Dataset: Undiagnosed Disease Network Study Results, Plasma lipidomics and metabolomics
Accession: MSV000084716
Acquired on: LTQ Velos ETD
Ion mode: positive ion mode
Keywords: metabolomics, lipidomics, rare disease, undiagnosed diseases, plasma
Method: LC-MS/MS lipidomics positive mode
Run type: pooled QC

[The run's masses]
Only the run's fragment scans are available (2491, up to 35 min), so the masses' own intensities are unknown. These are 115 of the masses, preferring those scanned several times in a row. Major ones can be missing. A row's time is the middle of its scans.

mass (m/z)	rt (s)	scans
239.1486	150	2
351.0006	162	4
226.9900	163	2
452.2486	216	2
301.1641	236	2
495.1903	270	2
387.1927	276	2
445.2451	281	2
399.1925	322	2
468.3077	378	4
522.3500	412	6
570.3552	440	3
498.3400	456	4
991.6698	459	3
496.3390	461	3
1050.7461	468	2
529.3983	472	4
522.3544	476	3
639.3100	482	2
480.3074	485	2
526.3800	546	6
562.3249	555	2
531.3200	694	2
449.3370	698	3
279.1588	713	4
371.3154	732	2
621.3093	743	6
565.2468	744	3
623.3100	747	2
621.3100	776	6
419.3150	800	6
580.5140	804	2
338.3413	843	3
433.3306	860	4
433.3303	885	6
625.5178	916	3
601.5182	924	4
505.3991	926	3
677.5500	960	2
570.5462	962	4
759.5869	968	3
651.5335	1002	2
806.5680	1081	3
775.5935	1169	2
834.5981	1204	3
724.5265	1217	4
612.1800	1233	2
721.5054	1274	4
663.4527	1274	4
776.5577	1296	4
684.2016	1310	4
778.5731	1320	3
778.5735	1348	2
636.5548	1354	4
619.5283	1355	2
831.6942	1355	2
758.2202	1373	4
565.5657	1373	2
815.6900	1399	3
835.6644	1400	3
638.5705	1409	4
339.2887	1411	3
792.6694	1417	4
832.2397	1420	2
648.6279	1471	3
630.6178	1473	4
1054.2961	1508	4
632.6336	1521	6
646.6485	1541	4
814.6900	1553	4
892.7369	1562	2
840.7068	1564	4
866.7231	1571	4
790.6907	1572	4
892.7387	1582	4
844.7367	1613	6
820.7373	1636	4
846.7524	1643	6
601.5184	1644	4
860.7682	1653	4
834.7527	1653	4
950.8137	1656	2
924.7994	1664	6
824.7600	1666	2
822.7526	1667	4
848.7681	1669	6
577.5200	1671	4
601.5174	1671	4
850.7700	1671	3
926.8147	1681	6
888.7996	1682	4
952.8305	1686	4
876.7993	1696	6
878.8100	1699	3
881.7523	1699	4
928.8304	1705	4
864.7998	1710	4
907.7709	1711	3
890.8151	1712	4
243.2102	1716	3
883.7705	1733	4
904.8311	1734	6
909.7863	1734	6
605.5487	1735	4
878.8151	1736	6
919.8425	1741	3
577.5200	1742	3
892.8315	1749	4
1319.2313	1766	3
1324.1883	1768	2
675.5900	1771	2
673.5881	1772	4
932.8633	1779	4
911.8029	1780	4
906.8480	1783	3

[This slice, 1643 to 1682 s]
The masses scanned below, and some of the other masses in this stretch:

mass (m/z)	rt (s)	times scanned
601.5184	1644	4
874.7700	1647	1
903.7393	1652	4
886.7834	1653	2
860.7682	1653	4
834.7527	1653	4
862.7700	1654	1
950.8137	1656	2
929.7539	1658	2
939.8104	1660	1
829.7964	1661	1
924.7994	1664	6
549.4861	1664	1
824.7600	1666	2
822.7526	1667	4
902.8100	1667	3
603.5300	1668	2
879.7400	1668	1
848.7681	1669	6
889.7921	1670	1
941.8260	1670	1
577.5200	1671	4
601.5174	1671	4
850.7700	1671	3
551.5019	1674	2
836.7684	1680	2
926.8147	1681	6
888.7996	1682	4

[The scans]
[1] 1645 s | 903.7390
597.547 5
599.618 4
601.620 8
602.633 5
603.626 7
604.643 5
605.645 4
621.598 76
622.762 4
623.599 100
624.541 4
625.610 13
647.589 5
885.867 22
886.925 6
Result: The ion is C57H100NaO6+. This scan alone may not settle the call.

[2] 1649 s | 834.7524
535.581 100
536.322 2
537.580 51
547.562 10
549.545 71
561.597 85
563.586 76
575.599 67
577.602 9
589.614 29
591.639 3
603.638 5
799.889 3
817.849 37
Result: Ion formula probably C52H100NO6+. This scan alone may not settle the call.
Assigned peaks:
561.597: C39H77O+
535.581: C37H75O+

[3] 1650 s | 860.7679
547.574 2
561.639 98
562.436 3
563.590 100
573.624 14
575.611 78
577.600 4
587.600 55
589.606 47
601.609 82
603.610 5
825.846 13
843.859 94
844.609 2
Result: Ion formula probably C54H102NO6+.

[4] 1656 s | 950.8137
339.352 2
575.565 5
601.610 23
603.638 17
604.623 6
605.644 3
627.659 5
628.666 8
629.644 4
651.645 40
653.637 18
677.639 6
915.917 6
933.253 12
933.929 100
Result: Ion formula probably C61H108NO6+. This scan alone may not settle the call. Some main peaks are unassigned, so the spectrum may be mixed.

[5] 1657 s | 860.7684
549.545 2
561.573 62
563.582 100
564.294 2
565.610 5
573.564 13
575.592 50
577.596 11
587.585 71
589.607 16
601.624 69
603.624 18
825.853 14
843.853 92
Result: Ion formula probably C54H102NO6+. This scan alone may not settle the call.

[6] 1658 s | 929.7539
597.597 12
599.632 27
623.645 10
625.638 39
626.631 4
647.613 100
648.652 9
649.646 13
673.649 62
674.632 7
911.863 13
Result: Likely formula C59H102O6 ([M+Na]+, ion C59H102NaO6+). Class: Glycerolipids. This scan alone may not settle the call.
Assigned peaks:
673.649: C45H85O3+
647.613: C46H79O+
597.597: C42H77O+

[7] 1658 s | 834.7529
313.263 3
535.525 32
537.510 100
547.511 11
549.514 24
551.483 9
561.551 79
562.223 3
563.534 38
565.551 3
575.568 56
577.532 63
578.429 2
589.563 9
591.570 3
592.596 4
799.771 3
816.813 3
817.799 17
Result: The ion is C52H100NO6+. This scan alone may not settle the call.

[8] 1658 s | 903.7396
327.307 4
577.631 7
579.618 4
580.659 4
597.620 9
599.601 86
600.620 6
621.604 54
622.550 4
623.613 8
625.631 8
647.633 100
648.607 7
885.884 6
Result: The ion is C57H100NaO6+. This scan alone may not settle the call.

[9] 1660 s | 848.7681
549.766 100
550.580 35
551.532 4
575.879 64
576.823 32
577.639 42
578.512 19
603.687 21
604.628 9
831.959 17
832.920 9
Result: Ion formula probably C53H102NO6+. Some main peaks are unassigned, so the spectrum may be mixed.

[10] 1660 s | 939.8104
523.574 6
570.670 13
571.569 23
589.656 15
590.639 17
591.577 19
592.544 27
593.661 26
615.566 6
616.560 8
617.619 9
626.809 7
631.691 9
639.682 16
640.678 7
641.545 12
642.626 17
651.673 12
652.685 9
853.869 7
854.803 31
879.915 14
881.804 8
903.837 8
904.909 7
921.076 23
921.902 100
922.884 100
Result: Ion formula probably C59H107N2O6+. This ion alone may not settle the call.

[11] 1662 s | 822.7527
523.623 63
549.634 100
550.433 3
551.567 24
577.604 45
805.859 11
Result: Ion formula probably C51H100NO6+.

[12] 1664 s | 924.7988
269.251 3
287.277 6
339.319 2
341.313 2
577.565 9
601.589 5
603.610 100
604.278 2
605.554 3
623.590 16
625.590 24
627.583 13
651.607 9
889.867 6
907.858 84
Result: Ion formula probably C59H106NO6+.

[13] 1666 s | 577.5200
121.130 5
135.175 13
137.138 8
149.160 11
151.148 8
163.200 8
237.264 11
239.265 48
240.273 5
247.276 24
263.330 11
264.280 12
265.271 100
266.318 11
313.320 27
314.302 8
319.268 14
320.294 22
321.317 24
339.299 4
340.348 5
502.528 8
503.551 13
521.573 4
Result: The ion is C37H69O4+. This scan alone may not settle the call.

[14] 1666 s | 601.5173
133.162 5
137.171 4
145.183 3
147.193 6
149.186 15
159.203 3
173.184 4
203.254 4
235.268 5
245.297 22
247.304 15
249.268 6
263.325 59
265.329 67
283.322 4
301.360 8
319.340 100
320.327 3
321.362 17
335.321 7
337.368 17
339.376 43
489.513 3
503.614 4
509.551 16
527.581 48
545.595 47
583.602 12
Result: Ion formula probably C39H69O4+. This scan alone may not settle the call.

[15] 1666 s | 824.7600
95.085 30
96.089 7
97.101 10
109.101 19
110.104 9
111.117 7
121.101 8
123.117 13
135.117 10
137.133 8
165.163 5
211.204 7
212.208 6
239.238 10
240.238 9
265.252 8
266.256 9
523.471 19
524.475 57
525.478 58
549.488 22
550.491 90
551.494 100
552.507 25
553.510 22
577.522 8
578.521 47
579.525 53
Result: The ion is C51H100NO6+. What was isolated is the M+2 isotope of that ion.

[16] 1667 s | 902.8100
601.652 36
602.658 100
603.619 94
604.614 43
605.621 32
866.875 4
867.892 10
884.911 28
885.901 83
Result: Ion formula probably C57H106NO6+. What was isolated is the M+2 isotope of that ion.

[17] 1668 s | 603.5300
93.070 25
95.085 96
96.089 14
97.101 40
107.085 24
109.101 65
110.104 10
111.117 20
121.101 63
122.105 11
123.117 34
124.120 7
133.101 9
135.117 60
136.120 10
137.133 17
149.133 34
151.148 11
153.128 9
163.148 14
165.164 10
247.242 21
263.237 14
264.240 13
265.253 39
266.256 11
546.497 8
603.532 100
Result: Ranked ion formulas (unconfirmed): C34H71N2O6+, score 0.75. Under C34H71N2O6+: peaks explained: 265.253 C18H33O+, 263.237 C18H31O+, 247.242 C18H31+, 165.164 C12H21+, 163.148 C12H19+, 153.128 C10H17O+, 151.148 C11H19+, 149.133 C11H17+, 137.133 C10H17+, 135.117 C10H15+, 133.101 C10H13+, 123.117 C9H15+, 121.101 C9H13+, 111.117 C8H15+, 109.101 C8H13+, 107.085 C8H11+, 97.101 C7H13+, 95.085 C7H11+, 93.070 C7H9+.

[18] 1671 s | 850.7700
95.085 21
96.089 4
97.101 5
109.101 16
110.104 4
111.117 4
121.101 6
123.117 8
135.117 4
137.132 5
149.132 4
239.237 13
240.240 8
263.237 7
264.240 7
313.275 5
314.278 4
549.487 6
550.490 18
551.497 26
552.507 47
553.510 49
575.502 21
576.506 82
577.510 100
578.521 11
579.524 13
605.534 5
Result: Low-mass fragments fit 137.132 C10H17+, 123.117 C9H15+, 121.101 C9H13+, 109.101 C8H13+, 97.101 C7H13+, 95.085 C7H11+.

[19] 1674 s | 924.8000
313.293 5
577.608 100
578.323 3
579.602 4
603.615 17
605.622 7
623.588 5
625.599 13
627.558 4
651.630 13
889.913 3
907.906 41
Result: The ion is C59H106NO6+. This scan alone may not settle the call.

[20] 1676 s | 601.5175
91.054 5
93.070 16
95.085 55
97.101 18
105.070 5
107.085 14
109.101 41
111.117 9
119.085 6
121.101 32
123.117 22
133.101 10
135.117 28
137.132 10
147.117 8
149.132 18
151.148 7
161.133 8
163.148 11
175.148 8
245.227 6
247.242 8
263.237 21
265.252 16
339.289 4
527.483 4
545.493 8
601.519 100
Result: Ion formula probably C39H69O4+.
Assigned peaks:
601.519: C39H69O4+ precursor
545.493: C36H65O3+ loss of C3H4O
527.483: C36H63O2+ loss of C3H6O2
339.289: C21H39O3+
265.252: C18H33O+
263.237: C18H31O+
247.242: C18H31+
245.227: C18H29+
175.148: C13H19+
163.148: C12H19+
161.133: C12H17+
151.148: C11H19+
149.132: C11H17+
147.117: C11H15+
137.132: C10H17+
135.117: C10H15+
133.101: C10H13+
123.117: C9H15+
121.101: C9H13+
119.085: C9H11+
111.117: C8H15+
109.101: C8H13+
107.085: C8H11+
105.070: C8H9+
97.101: C7H13+
95.085: C7H11+
93.070: C7H9+
91.054: C7H7+

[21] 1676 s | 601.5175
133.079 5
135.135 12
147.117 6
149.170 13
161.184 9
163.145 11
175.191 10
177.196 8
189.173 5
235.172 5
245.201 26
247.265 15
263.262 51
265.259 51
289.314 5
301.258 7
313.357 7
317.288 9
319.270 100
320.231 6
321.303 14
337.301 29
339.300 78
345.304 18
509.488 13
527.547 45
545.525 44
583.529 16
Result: Ion formula probably C39H69O4+. This scan alone may not settle the call.

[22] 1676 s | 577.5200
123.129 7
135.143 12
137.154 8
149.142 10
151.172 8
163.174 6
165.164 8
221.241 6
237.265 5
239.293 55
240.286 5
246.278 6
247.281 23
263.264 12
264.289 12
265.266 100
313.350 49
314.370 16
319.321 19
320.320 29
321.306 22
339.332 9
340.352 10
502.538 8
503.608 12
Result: The ion is C37H69O4+. This scan alone may not settle the call.

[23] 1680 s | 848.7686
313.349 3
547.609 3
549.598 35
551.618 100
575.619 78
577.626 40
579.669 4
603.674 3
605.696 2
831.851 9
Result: Ion formula probably C53H102NO6+.

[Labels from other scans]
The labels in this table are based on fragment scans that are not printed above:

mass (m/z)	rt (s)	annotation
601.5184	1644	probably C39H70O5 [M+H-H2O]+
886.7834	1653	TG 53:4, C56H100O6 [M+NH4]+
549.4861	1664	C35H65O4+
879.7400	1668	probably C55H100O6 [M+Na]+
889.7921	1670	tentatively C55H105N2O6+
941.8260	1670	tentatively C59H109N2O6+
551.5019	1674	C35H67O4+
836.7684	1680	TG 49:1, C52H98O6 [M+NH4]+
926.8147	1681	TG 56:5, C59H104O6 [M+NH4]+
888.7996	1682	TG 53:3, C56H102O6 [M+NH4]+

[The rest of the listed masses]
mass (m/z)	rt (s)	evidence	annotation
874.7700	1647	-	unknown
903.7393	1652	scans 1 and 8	probably C57H100NaO6+
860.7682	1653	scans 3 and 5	tentatively C54H102NO6+
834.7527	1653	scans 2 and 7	tentatively C52H100NO6+
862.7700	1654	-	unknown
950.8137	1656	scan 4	tentatively C61H108NO6+ (the spectrum may be mixed)
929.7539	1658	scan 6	probably C59H102O6 [M+Na]+
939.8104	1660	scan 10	tentatively C59H107N2O6+
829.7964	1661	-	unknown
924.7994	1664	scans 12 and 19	tentatively C59H106NO6+
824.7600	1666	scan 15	perhaps an isotope peak of C51H100NO6+
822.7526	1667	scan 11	tentatively C51H100NO6+
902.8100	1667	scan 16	perhaps an isotope peak of C57H106NO6+
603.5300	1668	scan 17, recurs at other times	unknown (perhaps background, or a peak's tail)
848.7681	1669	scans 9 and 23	tentatively C53H102NO6+ (the spectrum may be mixed)
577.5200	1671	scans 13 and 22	probably C37H69O4+
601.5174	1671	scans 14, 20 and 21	tentatively C39H69O4+
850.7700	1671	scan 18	unknown